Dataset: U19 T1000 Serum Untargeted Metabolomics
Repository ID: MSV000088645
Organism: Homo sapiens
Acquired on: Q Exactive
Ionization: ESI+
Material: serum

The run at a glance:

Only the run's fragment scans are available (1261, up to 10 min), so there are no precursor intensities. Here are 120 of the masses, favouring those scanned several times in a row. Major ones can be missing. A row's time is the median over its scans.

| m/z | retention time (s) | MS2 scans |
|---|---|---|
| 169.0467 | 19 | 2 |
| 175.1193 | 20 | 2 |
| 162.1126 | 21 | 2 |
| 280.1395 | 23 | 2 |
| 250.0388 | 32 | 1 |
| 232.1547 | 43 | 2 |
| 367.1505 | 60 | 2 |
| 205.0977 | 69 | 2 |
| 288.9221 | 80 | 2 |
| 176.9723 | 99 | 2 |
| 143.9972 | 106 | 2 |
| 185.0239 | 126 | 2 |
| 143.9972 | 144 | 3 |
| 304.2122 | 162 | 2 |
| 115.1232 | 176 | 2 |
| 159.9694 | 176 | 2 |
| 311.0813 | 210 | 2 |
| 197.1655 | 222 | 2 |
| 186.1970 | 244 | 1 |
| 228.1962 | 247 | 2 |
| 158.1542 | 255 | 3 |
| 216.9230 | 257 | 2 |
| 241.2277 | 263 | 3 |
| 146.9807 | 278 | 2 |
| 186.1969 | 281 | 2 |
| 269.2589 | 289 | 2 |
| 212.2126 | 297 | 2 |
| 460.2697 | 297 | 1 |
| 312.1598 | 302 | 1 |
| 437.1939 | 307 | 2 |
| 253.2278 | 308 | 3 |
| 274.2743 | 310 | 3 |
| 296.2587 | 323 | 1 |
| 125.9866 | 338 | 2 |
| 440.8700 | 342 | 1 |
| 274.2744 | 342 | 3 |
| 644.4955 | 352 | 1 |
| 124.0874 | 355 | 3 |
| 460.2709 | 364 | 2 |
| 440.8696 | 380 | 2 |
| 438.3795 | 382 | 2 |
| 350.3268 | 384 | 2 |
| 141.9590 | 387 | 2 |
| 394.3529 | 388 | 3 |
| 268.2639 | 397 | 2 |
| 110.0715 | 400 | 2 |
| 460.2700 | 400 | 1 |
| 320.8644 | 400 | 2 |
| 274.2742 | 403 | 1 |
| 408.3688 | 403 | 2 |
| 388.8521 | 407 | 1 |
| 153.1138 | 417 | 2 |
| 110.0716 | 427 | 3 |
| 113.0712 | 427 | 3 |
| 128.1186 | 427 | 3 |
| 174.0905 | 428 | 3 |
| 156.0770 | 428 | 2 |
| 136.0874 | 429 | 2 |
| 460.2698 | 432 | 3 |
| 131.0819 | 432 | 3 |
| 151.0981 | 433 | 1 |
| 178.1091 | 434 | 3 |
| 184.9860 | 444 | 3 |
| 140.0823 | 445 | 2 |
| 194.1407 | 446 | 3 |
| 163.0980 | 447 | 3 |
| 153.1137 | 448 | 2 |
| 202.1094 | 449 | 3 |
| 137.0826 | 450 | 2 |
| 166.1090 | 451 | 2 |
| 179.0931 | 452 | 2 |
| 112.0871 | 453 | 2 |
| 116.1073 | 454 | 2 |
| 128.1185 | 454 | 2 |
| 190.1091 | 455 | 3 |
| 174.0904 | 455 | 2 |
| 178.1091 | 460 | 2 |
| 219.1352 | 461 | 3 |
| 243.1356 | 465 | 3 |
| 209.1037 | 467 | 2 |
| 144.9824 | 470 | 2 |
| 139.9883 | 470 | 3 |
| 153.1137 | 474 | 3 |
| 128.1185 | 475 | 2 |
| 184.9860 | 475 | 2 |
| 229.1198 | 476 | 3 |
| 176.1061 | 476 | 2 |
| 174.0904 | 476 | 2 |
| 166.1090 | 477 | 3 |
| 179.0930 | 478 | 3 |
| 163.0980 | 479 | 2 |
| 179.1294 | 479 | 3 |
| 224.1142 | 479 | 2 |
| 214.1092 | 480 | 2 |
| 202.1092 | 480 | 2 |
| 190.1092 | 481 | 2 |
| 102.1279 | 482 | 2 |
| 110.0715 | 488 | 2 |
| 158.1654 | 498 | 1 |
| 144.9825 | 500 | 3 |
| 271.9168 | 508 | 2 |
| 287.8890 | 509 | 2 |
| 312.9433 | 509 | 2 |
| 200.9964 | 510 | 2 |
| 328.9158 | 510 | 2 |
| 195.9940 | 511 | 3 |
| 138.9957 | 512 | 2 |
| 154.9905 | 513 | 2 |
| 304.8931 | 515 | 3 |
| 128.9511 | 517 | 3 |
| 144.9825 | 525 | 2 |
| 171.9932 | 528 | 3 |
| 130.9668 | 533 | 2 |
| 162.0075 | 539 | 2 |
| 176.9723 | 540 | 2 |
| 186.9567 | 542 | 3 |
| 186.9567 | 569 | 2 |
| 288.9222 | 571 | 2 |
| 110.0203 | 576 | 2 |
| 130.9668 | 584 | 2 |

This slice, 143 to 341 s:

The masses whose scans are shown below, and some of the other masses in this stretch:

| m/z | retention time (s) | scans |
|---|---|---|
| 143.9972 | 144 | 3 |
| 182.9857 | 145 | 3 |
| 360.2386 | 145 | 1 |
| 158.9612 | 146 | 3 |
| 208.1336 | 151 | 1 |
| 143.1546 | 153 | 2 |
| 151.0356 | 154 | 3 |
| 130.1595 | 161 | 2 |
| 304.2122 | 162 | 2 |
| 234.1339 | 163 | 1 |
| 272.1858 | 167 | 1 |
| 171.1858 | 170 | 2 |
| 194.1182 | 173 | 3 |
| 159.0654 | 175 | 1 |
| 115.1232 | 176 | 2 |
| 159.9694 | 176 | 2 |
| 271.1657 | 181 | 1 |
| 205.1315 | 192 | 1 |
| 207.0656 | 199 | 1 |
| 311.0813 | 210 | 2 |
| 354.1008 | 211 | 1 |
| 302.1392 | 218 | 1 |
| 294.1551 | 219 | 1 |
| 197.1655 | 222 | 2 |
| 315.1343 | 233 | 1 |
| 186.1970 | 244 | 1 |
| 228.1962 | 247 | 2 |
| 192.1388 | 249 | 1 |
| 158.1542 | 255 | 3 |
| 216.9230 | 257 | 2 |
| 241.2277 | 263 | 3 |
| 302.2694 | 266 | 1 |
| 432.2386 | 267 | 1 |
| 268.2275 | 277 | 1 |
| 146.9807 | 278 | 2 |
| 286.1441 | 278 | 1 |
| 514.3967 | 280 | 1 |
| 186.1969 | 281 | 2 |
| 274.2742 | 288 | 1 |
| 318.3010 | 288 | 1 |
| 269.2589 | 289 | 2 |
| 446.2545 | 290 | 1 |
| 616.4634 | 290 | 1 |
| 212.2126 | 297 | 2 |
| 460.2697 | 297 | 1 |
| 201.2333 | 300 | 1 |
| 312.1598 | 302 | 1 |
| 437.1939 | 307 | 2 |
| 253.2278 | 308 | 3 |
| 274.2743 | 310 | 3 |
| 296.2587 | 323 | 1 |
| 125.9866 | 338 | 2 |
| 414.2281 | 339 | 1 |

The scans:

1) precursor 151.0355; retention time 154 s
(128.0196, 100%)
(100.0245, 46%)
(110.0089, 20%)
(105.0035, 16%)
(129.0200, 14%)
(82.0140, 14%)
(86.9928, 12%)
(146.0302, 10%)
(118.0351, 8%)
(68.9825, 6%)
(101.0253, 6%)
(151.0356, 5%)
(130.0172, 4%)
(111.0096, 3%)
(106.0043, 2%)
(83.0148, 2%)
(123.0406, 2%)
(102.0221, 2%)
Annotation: Reads as magnesium adduct ion (MgC5H7N2O2+).

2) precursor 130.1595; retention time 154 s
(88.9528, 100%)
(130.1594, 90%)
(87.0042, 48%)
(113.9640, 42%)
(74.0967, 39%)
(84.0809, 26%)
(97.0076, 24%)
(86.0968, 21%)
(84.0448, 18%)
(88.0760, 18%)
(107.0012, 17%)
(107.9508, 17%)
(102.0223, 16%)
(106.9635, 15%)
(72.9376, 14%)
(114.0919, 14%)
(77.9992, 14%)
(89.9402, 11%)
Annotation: Tentative composition C8H20N+. This scan alone may not settle the call. Much of the strong signal is not assigned to this ion.

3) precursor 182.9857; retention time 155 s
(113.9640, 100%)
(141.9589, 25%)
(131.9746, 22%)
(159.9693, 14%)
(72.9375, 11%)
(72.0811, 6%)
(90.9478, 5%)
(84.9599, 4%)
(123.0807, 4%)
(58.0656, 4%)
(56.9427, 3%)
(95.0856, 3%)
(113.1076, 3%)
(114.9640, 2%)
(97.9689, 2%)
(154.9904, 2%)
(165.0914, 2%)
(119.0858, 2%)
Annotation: Likely inorganic or metal-containing ion.

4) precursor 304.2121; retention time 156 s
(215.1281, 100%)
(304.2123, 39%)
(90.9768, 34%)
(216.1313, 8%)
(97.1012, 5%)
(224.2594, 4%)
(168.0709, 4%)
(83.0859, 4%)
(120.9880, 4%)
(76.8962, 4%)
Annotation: Likely formula C15H30NO5 ([M]+, ion C15H30NO5+). This scan alone may not settle the call.
Fragment ions:
  m/z 97.1012 C7H13+
  m/z 215.1281 C11H19O4+
  m/z 304.2123 precursor
Possible structures for C15H30NO5 [M]+ (probability):
  0.13 C[N+](C)(CCO)CCOC(=O)CCCCCCCC(=O)O (in silico)
  0.87 other

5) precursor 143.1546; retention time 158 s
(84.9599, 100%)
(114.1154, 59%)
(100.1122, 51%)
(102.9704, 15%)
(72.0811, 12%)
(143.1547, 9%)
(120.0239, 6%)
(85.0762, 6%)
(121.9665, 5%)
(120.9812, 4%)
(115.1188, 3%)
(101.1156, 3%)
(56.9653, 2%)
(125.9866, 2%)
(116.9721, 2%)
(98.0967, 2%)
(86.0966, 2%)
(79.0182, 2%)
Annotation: Likely formula C8H18N2 ([M+H]+, ion C8H19N2+).
Fragment ions:
  m/z 72.0811 C4H10N+
  m/z 85.0762 C4H9N2+
  m/z 100.1122 C6H14N+
  m/z 143.1547 precursor

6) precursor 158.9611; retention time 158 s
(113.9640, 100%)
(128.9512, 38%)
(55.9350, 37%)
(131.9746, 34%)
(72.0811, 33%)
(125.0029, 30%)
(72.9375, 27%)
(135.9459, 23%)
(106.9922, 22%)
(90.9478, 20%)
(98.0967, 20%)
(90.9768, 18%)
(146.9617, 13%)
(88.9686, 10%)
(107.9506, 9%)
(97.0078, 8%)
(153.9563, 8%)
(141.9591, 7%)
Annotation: Likely inorganic or metal-containing ion.

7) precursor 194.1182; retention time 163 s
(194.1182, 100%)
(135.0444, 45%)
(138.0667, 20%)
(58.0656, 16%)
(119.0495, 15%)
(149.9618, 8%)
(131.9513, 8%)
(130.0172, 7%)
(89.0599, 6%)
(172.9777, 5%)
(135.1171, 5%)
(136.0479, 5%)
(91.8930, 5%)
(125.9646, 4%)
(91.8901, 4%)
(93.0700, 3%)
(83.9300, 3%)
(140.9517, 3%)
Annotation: Tentative composition C11H16NO2+.
Fragment ions:
  m/z 58.0656 C3H8N+
  m/z 93.0700 C7H9+
  m/z 119.0495 C8H7O+
  m/z 135.0444 C8H7O2+
  m/z 135.1171 C10H15+
  m/z 194.1182 precursor
Possible structures (probability):
  0.34 (3-carboxyphenyl)methyl-trimethylazanium, C[N+](C)(C)Cc1cccc(C(=O)O)c1 as [M]+
  0.12 (4-carboxyphenyl)methyl-trimethylazanium, C[N+](C)(C)Cc1ccc(C(=O)O)cc1 as [M]+
  0.05 1,3-Benzodioxolylbutanamine, CCC(N)Cc1ccc2c(c1)OCO2 as [M+H]+
  0.49 other

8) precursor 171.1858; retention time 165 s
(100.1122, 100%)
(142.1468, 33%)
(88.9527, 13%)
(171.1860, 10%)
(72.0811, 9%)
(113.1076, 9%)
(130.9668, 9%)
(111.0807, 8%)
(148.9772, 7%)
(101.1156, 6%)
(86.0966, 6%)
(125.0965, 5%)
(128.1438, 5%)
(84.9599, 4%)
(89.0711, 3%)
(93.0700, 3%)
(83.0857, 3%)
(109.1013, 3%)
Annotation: Likely formula C10H22N2 ([M+H]+, ion C10H23N2+).
Fragment ions:
  m/z 72.0811 C4H10N+
  m/z 86.0966 C5H12N+
  m/z 100.1122 C6H14N+
  m/z 113.1076 C6H13N2+
  m/z 128.1438 C8H18N+
  m/z 171.1860 precursor
Possible structures for C10H22N2 [M+H]+ (probability):
  0.17 N,N,N',N'-tetraethylethene-1,2-diamine, CCN(C=CN(CC)CC)CC
  0.83 other

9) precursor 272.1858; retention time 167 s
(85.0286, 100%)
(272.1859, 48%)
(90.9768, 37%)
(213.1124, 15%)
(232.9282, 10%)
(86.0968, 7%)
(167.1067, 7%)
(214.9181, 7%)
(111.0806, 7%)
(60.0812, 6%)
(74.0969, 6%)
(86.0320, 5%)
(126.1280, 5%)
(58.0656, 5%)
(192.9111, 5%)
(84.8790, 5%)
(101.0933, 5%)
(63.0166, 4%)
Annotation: Fragments are those of a acylcarnitine. Mass fits CAR 7:1, C14H25NO4, as [M+H]+.
Fragment ions:
  m/z 58.0656 C3H8N+
  m/z 60.0812 C3H10N+
  m/z 74.0969 C4H12N+
  m/z 85.0286 C4H5O2+
  m/z 86.0968 C5H12N+
  m/z 111.0806 C7H11O+
  m/z 126.1280 C8H16N+
  m/z 167.1067 C10H15O2+
  m/z 213.1124 C11H17O4+
  m/z 272.1859 precursor

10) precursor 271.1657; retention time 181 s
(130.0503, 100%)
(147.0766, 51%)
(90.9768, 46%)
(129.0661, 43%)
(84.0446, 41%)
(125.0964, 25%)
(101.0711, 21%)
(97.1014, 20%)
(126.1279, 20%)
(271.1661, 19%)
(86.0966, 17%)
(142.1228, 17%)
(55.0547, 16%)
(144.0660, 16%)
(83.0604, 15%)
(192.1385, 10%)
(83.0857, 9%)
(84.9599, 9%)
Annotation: Ion formula C13H23N2O4+; adduct and structure open.
Fragment ions:
  m/z 55.0547 C4H7+
  m/z 83.0604 C4H7N2+
  m/z 83.0857 C6H11+
  m/z 84.0446 C4H6NO+
  m/z 86.0966 C5H12N+
  m/z 97.1014 C7H13+
  m/z 101.0711 C4H9N2O+
  m/z 125.0964 C8H13O+
  m/z 126.1279 C8H16N+
  m/z 129.0661 C5H9N2O2+
  m/z 130.0503 C5H8NO3+
  m/z 142.1228 C8H16NO+
  m/z 144.0660 C6H10NO3+
  m/z 147.0766 C5H11N2O3+
  m/z 192.1385 C12H18NO+
  m/z 271.1661 precursor

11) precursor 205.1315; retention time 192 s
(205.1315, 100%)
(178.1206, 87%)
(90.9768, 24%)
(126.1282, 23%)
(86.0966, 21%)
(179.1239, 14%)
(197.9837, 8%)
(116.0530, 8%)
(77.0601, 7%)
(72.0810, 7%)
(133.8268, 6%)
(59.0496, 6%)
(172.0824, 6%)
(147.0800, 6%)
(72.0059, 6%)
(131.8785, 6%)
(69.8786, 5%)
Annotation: Likely formula C10H18N2O ([M+Na]+, ion C10H18N2NaO+). This ion alone may not settle the call.
Fragment ions:
  m/z 59.0496 C3H7O+
  m/z 72.0810 C4H10N+
  m/z 86.0966 C5H12N+
  m/z 126.1282 C8H16N+
  m/z 178.1206 C9H17NNaO+
  m/z 205.1315 precursor

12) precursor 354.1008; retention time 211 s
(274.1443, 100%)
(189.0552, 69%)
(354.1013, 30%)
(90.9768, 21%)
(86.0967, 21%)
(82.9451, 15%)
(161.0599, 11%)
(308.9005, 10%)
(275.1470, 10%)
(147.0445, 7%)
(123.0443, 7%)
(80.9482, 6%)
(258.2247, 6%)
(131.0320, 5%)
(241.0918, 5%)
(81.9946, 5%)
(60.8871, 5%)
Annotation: Likely formula C16H19NO6S ([M+H]+, ion C16H20NO6S+).
Fragment ions:
  m/z 86.0967 C5H12N+
  m/z 123.0443 C7H7O2+
  m/z 147.0445 C9H7O2+
  m/z 161.0599 C10H9O2+
  m/z 189.0552 C11H9O3+
  m/z 274.1443 C16H20NO3+
  m/z 354.1013 precursor
Possible structures for C16H19NO6S [M+H]+ (probability):
  0.11 O=C(C=CC=Cc1ccc(O)c(OS(=O)(=O)O)c1)N1CCCCC1 (in silico)
  0.09 O=C(C=CC=Cc1ccc(OS(=O)(=O)O)c(O)c1)N1CCCCC1 (in silico)
  0.80 other

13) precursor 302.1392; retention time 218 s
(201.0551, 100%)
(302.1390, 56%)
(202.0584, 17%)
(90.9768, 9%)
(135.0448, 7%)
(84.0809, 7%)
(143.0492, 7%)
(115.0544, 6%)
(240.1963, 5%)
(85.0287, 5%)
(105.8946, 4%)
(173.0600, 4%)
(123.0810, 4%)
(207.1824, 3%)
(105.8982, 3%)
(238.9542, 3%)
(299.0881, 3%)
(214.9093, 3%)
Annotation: Ion formula C17H20NO4+; adduct and structure open.
Fragment ions:
  m/z 84.0809 C5H10N+
  m/z 85.0287 C4H5O2+
  m/z 115.0544 C9H7+
  m/z 123.0810 C8H11O+
  m/z 135.0448 C8H7O2+
  m/z 143.0492 C10H7O+
  m/z 173.0600 C11H9O2+
  m/z 201.0551 C12H9O3+
  m/z 302.1390 precursor

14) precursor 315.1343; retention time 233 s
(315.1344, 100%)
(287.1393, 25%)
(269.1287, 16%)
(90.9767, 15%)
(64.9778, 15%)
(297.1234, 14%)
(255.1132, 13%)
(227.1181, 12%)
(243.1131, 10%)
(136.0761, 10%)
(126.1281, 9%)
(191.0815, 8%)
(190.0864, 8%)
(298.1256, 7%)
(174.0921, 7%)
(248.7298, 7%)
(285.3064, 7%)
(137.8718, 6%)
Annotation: Ion formula C17H19N2O4+; adduct and structure open.
Fragment ions:
  m/z 136.0761 C8H10NO+
  m/z 174.0921 C11H12NO+
  m/z 190.0864 C11H12NO2+
  m/z 191.0815 C10H11N2O2+
  m/z 227.1181 C14H15N2O+
  m/z 243.1131 C14H15N2O2+
  m/z 255.1132 C15H15N2O2+
  m/z 269.1287 C16H17N2O2+
  m/z 287.1393 C16H19N2O3+
  m/z 297.1234 C17H17N2O3+
  m/z 315.1344 precursor

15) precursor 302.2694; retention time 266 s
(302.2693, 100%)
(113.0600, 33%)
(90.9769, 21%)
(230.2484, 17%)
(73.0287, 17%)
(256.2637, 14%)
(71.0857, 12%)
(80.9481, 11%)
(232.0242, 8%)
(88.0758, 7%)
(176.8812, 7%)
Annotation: Ion formula C17H36NO3+; adduct and structure open.
Fragment ions:
  m/z 71.0857 C5H11+
  m/z 73.0287 C3H5O2+
  m/z 88.0758 C4H10NO+
  m/z 113.0600 C6H9O2+
  m/z 230.2484 C14H32NO+
  m/z 256.2637 C16H34NO+
  m/z 302.2693 precursor

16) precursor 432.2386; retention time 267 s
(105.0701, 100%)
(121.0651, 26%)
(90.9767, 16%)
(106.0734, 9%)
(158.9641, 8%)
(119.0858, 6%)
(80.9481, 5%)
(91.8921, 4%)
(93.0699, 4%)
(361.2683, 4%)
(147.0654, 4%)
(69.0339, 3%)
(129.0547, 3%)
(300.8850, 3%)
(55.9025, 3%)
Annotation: Likely formula C24H30O6 ([M+NH4]+, ion C24H34NO6+).
Fragment ions:
  m/z 105.0701 C8H9+
  m/z 119.0858 C9H11+
  m/z 121.0651 C8H9O+

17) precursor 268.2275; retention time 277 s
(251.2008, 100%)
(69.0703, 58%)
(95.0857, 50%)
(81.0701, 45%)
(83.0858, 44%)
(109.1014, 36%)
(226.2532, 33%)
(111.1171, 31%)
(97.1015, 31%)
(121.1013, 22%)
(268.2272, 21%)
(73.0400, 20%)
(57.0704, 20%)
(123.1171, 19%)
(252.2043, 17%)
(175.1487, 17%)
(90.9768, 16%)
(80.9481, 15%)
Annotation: Ion formula C16H30NO2+; adduct and structure open.
Fragment ions:
  m/z 57.0704 C4H9+
  m/z 69.0703 C5H9+
  m/z 81.0701 C6H9+
  m/z 83.0858 C6H11+
  m/z 95.0857 C7H11+
  m/z 97.1015 C7H13+
  m/z 109.1014 C8H13+
  m/z 111.1171 C8H15+
  m/z 121.1013 C9H13+
  m/z 123.1171 C9H15+
  m/z 175.1487 C13H19+
  m/z 251.2008 C16H27O2+
  m/z 268.2272 precursor

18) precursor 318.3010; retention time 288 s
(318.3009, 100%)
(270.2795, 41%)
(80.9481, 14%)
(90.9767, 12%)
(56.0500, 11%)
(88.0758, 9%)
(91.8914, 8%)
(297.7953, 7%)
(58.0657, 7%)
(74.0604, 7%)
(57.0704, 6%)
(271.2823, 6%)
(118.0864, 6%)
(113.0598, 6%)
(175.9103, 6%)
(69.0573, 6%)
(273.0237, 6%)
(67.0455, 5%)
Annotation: Ion formula C18H40NO3+; adduct and structure open.
Fragment ions:
  m/z 56.0500 C3H6N+
  m/z 57.0704 C4H9+
  m/z 58.0657 C3H8N+
  m/z 74.0604 C3H8NO+
  m/z 88.0758 C4H10NO+
  m/z 113.0598 C6H9O2+
  m/z 118.0864 C5H12NO2+
  m/z 270.2795 C17H36NO+
  m/z 318.3009 precursor

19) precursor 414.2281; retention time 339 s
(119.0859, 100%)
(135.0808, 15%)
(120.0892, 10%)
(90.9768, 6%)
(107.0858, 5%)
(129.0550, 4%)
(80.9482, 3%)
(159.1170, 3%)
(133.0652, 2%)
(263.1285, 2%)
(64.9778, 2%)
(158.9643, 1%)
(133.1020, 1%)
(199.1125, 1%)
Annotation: Ion formula C24H32NO5+; adduct and structure open.
Fragment ions:
  m/z 107.0858 C8H11+
  m/z 119.0859 C9H11+
  m/z 135.0808 C9H11O+

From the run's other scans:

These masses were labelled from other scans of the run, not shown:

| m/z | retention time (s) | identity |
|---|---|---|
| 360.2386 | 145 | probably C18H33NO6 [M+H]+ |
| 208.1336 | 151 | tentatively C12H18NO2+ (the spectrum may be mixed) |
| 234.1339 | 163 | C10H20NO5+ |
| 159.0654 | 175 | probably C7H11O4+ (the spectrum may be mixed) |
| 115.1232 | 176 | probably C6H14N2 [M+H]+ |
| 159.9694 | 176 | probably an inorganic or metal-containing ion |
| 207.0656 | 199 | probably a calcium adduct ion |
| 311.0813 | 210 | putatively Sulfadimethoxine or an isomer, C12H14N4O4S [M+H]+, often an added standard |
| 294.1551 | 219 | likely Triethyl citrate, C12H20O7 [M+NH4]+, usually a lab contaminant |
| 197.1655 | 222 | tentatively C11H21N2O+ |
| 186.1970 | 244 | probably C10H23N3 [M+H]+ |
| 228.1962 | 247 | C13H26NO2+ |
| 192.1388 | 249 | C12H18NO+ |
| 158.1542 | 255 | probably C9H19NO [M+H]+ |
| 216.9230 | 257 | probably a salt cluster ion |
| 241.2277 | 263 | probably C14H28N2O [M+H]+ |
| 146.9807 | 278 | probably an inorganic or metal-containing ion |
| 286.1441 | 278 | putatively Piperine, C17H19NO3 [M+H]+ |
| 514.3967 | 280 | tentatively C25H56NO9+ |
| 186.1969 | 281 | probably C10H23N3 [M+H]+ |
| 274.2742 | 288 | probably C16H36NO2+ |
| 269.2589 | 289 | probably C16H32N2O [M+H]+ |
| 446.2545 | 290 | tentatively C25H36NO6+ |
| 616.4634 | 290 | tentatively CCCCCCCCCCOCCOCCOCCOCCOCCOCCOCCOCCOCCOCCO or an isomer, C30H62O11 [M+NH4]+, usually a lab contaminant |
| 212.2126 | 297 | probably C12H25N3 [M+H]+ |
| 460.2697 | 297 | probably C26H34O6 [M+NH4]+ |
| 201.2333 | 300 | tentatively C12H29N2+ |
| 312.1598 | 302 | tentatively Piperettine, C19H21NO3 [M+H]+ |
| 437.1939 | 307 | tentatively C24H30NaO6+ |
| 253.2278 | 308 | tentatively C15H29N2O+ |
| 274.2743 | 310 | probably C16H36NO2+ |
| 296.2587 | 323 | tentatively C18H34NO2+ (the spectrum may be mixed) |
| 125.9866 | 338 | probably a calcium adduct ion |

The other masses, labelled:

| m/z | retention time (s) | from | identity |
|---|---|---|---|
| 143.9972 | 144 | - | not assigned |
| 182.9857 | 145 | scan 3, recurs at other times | probably an inorganic or metal-containing ion (perhaps background, or a peak's tail) |
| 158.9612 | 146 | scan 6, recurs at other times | probably an inorganic or metal-containing ion (perhaps background, or a peak's tail) |
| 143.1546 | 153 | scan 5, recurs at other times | probably C8H18N2 [M+H]+ (perhaps background, or a peak's tail) |
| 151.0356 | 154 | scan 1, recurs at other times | probably a magnesium adduct ion (perhaps background, or a peak's tail) |
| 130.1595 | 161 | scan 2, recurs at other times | tentatively C8H20N+ (the spectrum may be mixed) (perhaps background, or a peak's tail) |
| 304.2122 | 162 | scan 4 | probably C15H30NO5 [M]+ |
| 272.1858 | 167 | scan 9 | CAR 7:1, C14H25NO4 [M+H]+ |
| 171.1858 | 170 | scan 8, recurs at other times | probably C10H22N2 [M+H]+ (perhaps background, or a peak's tail) |
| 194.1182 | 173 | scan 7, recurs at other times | tentatively C11H16NO2+ (perhaps background, or a peak's tail) |
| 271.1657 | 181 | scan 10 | C13H23N2O4+ |
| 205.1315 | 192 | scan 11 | probably C10H18N2O [M+Na]+ |
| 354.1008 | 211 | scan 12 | probably C16H19NO6S [M+H]+ |
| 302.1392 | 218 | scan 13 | C17H20NO4+ |
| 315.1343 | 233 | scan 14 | C17H19N2O4+ |
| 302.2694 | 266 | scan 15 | C17H36NO3+ |
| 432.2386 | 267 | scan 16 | probably C24H30O6 [M+NH4]+ |
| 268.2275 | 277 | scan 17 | C16H30NO2+ |
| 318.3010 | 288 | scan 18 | C18H40NO3+ |
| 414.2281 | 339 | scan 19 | C24H32NO5+ |